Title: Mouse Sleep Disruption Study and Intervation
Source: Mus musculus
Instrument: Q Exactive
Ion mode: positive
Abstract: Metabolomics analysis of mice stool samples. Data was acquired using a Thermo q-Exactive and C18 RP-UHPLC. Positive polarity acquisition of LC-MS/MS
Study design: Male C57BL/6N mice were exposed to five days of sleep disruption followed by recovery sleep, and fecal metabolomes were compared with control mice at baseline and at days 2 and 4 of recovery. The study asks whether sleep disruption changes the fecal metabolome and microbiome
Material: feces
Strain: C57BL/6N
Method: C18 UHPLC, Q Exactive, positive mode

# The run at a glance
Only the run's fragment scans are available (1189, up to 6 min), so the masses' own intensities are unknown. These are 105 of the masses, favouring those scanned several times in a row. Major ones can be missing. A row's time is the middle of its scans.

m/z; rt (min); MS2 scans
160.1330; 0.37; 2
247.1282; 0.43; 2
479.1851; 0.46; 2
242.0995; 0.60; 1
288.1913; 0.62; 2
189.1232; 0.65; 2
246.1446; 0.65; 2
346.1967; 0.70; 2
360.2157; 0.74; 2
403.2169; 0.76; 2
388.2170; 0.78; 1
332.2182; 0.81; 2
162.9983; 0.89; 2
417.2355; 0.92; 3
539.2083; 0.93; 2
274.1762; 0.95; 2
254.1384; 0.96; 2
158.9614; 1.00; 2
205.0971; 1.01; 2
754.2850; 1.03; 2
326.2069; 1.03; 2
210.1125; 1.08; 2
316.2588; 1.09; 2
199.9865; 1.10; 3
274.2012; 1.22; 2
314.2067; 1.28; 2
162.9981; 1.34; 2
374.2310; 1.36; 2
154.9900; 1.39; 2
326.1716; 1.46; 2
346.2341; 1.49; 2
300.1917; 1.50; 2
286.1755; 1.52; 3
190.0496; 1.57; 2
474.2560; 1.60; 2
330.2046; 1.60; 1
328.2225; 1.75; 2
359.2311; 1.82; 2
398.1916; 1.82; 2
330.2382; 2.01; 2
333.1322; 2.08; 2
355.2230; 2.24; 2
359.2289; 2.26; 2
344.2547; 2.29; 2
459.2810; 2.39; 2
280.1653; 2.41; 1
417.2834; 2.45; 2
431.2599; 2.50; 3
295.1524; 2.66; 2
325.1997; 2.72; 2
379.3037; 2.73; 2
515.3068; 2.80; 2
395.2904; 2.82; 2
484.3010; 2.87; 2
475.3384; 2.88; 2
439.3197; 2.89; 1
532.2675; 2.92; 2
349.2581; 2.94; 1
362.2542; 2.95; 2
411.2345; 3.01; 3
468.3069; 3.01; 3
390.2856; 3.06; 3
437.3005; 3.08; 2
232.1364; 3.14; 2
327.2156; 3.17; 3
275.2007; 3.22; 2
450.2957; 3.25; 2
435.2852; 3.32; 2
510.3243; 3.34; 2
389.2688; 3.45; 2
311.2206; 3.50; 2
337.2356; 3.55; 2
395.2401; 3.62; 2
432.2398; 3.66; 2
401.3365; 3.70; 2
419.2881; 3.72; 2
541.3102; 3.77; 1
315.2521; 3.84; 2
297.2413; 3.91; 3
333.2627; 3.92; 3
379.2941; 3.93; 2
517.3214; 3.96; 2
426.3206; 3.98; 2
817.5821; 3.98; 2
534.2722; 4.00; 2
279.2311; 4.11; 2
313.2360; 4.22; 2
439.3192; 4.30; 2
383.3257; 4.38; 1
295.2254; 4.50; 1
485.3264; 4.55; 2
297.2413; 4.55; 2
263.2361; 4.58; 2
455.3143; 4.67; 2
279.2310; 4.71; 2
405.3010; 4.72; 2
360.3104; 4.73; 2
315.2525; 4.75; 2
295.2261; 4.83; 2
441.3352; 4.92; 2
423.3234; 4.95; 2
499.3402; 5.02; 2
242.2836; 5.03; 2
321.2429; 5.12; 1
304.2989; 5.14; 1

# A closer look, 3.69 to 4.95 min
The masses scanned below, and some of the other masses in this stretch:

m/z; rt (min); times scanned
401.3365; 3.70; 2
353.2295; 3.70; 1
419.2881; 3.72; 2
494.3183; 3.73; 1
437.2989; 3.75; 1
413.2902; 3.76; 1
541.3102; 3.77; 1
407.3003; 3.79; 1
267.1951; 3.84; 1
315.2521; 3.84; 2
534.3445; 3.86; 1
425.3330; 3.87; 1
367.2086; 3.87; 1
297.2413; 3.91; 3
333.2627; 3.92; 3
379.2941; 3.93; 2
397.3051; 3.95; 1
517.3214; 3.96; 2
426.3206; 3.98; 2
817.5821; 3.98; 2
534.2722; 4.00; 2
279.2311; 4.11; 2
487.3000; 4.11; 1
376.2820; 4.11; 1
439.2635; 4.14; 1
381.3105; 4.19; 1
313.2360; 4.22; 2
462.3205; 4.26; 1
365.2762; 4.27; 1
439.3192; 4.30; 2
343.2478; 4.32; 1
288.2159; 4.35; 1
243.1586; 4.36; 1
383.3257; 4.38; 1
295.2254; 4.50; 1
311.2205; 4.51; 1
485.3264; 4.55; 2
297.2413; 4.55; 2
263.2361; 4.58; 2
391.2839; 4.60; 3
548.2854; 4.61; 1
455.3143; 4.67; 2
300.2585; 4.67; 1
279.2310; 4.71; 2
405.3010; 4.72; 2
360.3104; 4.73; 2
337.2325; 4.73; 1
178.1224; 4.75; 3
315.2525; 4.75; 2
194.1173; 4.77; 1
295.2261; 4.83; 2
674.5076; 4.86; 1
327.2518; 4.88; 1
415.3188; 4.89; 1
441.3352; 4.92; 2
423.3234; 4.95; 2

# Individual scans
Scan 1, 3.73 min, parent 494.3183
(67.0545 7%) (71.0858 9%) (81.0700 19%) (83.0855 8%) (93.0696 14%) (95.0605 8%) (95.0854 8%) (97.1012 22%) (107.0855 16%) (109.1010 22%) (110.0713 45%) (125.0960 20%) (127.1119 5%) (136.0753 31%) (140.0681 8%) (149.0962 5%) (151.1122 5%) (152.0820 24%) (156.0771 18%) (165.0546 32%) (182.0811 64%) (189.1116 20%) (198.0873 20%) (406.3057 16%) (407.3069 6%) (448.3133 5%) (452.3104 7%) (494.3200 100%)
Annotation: Ion C26H44N3O6+, likely [M+H]+ of C26H43N3O6; structure open. A better scan would help confirm this.
Candidates for C26H43N3O6 [M+H]+, with the chance of each:
- CC(=O)N(C(=O)CCCCCCCCCCCCCCCCC(=O)O)C(Cc1cnc[nH]1)C(=O)O (in silico) 0.13
- not listed 0.87

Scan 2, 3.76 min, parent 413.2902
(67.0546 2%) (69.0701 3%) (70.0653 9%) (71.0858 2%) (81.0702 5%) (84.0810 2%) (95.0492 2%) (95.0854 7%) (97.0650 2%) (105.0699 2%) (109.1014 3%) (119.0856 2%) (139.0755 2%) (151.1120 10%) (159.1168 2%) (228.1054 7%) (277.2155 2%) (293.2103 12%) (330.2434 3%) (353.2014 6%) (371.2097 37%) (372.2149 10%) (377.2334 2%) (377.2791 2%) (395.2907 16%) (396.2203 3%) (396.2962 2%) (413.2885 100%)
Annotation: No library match. No formula scored well. Small ions: 151.1120 C10H15O+, 109.1014 C8H13+, 95.0854 C7H11+, 81.0702 C6H9+, 70.0653 C4H8N+.

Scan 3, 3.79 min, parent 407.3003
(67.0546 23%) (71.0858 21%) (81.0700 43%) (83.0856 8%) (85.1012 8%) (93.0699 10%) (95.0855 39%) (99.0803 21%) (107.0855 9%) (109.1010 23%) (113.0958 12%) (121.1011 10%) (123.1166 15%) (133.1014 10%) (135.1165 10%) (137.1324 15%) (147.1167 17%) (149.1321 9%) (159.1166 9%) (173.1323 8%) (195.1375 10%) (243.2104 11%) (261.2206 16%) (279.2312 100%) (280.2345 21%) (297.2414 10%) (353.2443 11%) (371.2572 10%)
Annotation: Assigned ions: 279.2312 C18H31O2+, 81.0700 C6H9+. Ion C21H43O7+, likely [M+H]+ of C21H42O7; structure open.

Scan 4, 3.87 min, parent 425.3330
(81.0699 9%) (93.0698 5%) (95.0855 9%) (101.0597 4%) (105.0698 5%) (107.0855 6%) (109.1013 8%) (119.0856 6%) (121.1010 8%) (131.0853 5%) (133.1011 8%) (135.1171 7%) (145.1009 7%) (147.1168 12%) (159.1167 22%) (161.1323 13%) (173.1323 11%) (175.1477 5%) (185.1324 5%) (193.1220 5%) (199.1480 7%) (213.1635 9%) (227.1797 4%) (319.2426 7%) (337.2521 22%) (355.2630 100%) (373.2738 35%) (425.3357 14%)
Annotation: Ion formula probably C22H46N2NaO4+. This ion alone may not settle the call. Much of the strong signal is not assigned to this ion.

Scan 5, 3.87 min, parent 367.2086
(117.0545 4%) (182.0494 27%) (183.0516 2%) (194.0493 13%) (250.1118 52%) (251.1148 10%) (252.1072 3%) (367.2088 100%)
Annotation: Composition C18H32NaO6+; not identified further. This ion alone may not settle the call. Much of the strong signal is not assigned to this ion.

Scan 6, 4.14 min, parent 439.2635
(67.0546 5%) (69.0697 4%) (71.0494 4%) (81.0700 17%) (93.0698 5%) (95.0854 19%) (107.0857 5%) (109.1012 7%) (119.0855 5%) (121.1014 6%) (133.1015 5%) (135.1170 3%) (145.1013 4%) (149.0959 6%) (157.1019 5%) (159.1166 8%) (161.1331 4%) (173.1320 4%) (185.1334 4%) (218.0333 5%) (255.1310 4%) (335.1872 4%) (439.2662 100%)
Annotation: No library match. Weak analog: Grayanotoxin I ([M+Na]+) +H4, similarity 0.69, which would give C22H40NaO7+. Candidate ion formulas, none certain: C19H39N2O9+ 0.12. Small ions: 159.1166 C12H15+, 121.1014 C9H13+, 109.1012 C8H13+, 95.0854 C7H11+, 81.0700 C6H9+.

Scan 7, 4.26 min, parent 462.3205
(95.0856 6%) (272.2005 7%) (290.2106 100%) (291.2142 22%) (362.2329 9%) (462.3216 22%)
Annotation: Assigned product ions: 362.2329 C21H32NO4+, 290.2106 C18H28NO2+, 272.2005 C18H26NO+. Ion formula probably C27H44NO5+.

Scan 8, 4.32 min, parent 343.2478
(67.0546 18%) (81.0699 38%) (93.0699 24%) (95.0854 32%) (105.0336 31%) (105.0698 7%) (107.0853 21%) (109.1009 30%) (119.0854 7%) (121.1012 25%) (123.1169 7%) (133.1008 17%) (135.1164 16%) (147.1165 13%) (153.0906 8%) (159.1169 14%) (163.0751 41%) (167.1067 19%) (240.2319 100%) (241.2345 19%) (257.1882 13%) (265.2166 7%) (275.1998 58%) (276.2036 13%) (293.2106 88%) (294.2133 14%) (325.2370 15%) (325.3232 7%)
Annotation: Assigned ions: 293.2106 C18H29O3+, 275.1998 C18H27O2+, 163.0751 C10H11O2+, 81.0699 C6H9+. Ion C19H35O5+, likely [M+H]+ of C19H34O5; structure open.

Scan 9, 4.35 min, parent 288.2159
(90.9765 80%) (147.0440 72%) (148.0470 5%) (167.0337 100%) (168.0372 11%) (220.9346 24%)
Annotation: Ion formula probably C15H30NO4+. A better scan would help confirm this.

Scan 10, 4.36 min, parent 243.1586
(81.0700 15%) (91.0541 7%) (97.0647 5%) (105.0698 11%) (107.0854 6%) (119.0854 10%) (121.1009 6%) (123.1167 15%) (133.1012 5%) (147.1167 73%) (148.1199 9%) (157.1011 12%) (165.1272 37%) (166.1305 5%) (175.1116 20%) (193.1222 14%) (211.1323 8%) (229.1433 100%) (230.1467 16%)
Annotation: Peaks explained: 229.1433 C12H21O4+, 165.1272 C11H17O+, 147.1167 C11H15+. Tentatively the lipid FA 12:2;O2 methyl ester (C13H22O4, [M+H]+).

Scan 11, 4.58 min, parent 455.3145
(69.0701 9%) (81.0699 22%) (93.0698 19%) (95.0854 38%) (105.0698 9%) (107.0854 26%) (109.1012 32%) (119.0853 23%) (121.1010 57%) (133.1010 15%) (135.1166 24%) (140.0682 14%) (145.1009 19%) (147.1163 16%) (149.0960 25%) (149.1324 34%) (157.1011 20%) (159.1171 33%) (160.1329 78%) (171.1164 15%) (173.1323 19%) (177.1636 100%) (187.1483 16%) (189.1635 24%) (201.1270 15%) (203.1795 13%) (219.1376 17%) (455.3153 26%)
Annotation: Composition C29H43O4+; not identified further.

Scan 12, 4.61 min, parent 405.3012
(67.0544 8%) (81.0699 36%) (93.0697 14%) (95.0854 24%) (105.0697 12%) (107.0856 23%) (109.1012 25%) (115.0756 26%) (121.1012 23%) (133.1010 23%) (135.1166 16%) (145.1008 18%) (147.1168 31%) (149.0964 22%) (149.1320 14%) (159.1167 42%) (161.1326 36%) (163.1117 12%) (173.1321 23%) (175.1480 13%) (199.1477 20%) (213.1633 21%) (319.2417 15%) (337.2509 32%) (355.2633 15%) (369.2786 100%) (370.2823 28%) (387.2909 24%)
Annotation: Assigned ions: 369.2786 C25H37O2+, 161.1326 C12H17+, 159.1167 C12H15+, 81.0699 C6H9+. Composition C25H41O4+; not identified further.

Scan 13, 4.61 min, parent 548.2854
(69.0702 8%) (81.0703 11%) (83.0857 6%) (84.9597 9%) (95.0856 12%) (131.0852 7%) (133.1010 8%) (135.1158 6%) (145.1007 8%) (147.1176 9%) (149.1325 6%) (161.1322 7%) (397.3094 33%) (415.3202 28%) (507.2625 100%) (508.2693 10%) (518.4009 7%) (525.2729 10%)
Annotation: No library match. No formula scored well. Small ions: 147.1176 C11H15+, 133.1010 C10H13+, 95.0856 C7H11+, 81.0703 C6H9+, 69.0702 C5H9+.

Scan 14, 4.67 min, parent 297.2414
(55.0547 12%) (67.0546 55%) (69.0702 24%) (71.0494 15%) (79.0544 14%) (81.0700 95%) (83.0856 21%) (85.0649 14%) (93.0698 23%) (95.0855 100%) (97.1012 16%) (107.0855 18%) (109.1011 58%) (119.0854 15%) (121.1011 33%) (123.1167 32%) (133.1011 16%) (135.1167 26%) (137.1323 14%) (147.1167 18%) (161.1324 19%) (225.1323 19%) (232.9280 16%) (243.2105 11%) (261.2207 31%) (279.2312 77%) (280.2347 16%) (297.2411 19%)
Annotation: Assigned ions: 95.0855 C7H11+, 81.0700 C6H9+. Composition C18H33O3+; not identified further.

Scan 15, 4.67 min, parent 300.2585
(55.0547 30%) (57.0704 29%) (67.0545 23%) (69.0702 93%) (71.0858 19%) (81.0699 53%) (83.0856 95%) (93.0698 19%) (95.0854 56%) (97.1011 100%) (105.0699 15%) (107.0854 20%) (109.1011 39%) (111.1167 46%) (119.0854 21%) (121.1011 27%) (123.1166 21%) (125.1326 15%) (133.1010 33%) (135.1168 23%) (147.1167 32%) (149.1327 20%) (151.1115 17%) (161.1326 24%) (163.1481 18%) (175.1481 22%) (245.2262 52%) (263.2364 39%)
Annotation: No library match. No formula scored well. Small ions: 97.1011 C7H13+, 95.0854 C7H11+, 83.0856 C6H11+, 81.0699 C6H9+, 69.0702 C5H9+.

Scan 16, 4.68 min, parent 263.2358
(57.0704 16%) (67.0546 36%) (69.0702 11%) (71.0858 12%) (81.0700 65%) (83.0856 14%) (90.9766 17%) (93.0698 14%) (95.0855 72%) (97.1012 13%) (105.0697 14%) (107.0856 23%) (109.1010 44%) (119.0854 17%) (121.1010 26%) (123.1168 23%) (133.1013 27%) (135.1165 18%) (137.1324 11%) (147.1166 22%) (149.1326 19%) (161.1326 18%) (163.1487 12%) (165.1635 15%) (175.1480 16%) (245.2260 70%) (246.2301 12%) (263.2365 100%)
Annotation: Fragments: 245.2260 C18H29+, 133.1013 C10H13+, 109.1010 C8H13+, 95.0855 C7H11+, 81.0700 C6H9+, 67.0546 C5H7+. Composition C18H31O+; not identified further.

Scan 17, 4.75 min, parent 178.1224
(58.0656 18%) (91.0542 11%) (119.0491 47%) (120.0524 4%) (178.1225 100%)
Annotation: Fragments: 119.0491 C8H7O+, 91.0542 C7H7+, 58.0656 C3H8N+. Composition C11H16NO+; not identified further.
Candidates for C11H16NO [M]+, with the chance of each:
- (3-formylphenyl)methyl-trimethylazanium, C[N+](C)(C)Cc1cccc(C=O)c1 0.34
- (2-formylphenyl)methyl-trimethylazanium, C[N+](C)(C)Cc1ccccc1C=O 0.27
- trimethyl(phenacyl)azanium, C[N+](C)(C)CC(=O)c1ccccc1 0.16
- (4-formylphenyl)methyl-trimethylazanium, C[N+](C)(C)Cc1ccc(C=O)cc1 0.04
- not listed 0.19

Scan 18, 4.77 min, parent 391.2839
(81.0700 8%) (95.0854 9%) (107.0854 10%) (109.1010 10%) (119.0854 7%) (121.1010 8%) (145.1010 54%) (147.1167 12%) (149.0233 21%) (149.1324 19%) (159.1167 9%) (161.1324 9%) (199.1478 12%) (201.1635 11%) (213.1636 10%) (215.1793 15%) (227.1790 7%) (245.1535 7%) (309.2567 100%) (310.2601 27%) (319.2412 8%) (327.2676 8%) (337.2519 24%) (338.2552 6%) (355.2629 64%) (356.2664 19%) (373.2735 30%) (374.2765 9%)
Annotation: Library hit: 12-Ketolithocholic acid; C24H38O4; [M+H]+; CC(CCC(=O)O)C1CCC2C3CCC4CC(O)CCC4(C)C3CC(=O)C12C.

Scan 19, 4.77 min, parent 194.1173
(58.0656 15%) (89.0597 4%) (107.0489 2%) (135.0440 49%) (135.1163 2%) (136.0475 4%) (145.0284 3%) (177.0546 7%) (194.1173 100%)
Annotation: Fragment formulas: 135.0440 C8H7O2+, 58.0656 C3H8N+. Composition C11H16NO2+; not identified further.
Candidates for C11H16NO2 [M]+, with the chance of each:
- (4-carboxyphenyl)methyl-trimethylazanium, C[N+](C)(C)Cc1ccc(C(=O)O)cc1 0.15
- not listed 0.85

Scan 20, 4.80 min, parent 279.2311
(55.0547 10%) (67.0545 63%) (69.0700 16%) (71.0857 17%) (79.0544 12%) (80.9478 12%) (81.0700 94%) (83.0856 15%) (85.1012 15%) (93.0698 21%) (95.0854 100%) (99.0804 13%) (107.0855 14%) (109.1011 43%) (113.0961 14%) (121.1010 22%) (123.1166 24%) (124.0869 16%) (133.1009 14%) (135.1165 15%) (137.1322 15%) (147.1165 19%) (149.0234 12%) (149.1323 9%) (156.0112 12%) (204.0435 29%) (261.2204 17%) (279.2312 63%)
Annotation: Fragment formulas: 95.0854 C7H11+, 81.0700 C6H9+, 67.0545 C5H7+. Composition C18H31O2+; not identified further.

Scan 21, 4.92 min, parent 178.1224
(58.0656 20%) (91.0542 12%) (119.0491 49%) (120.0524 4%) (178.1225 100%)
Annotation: Peaks explained: 119.0491 C8H7O+, 91.0542 C7H7+, 58.0656 C3H8N+. Composition C11H16NO+; not identified further.
Candidates for C11H16NO [M]+, with the chance of each:
- (3-formylphenyl)methyl-trimethylazanium, C[N+](C)(C)Cc1cccc(C=O)c1 0.34
- (2-formylphenyl)methyl-trimethylazanium, C[N+](C)(C)Cc1ccccc1C=O 0.27
- trimethyl(phenacyl)azanium, C[N+](C)(C)CC(=O)c1ccccc1 0.16
- (4-formylphenyl)methyl-trimethylazanium, C[N+](C)(C)Cc1ccc(C=O)cc1 0.04
- not listed 0.19

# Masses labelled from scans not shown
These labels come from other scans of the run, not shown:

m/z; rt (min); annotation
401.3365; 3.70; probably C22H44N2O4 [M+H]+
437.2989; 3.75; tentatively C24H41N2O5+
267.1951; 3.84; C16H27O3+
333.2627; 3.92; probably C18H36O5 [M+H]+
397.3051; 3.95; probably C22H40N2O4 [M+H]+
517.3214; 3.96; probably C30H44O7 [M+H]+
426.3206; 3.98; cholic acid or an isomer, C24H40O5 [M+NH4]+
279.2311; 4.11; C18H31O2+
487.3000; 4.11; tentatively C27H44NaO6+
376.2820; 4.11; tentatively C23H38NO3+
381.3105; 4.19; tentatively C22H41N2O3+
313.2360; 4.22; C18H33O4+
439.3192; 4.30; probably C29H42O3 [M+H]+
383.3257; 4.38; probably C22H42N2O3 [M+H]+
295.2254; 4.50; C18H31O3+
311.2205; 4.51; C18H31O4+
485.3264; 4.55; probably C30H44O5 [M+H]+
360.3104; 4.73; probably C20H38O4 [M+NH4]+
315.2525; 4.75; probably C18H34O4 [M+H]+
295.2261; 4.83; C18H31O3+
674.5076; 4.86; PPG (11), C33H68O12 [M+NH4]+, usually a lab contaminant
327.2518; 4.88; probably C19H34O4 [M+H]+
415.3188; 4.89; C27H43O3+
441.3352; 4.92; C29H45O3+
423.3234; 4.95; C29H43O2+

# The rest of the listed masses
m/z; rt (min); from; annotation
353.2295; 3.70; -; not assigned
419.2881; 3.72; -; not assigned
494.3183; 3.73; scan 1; probably C26H43N3O6 [M+H]+
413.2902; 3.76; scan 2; not assigned
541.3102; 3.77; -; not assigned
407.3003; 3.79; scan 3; probably C21H42O7 [M+H]+
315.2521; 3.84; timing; probably [M+H-H2O]+ of the molecule that gives 333.2627 (C18H36O5)
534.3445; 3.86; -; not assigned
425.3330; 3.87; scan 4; tentatively C22H46N2NaO4+ (the spectrum may be mixed)
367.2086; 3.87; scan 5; probably C18H32NaO6+ (the spectrum may be mixed)
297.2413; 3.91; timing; probably [M+H-2H2O]+ of the molecule that gives 333.2627 (C18H36O5)
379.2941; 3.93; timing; probably [M+H-H2O]+ of the molecule that gives 397.3051 (C22H40N2O4)
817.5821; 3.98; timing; probably [2M+H]+ of the molecule that gives 426.3206 (cholic acid or an isomer)
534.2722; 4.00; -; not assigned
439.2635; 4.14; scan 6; not assigned
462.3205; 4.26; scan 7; tentatively C27H44NO5+
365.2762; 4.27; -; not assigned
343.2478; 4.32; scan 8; probably C19H34O5 [M+H]+
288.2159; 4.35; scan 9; tentatively C15H30NO4+
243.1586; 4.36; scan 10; tentatively FA 12:2;O2 methyl ester, C13H22O4 [M+H]+
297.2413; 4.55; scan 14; C18H33O3+
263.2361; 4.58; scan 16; C18H31O+
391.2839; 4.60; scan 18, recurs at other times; putatively 12-Ketolithocholic acid, C24H38O4 [M+H]+ (perhaps background, or a peak's tail)
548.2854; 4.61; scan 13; not assigned
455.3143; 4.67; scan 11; C29H43O4+
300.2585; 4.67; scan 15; not assigned
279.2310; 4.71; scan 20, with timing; probably [M+H-2H2O]+ of the molecule that gives 315.2525 (C18H34O4)
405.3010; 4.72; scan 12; C25H41O4+
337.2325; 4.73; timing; probably [M+Na]+ of the molecule that gives 315.2525 (C18H34O4)
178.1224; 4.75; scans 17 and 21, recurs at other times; C11H16NO+ (perhaps background, or a peak's tail)
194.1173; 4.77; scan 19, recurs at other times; C11H16NO2+ (perhaps background, or a peak's tail)

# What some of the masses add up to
- At 3.92 min, 3 masses probably come from one molecule, C18H36O5: 333.2627 [M+H]+, 315.2521 [M+H-H2O]+ and 297.2413 [M+H-2H2O]+.
- At 3.95 min, 2 masses probably come from one molecule, C22H40N2O4: 397.3051 [M+H]+ and 379.2941 [M+H-H2O]+.
- At 3.98 min, 2 masses probably come from one molecule, cholic acid or an isomer (C24H40O5): 426.3206 [M+NH4]+ and 817.5821 [2M+H]+.
- At 4.75 min, 3 masses probably come from one molecule, C18H34O4: 315.2525 [M+H]+, 337.2325 [M+Na]+ and 279.2310 [M+H-2H2O]+.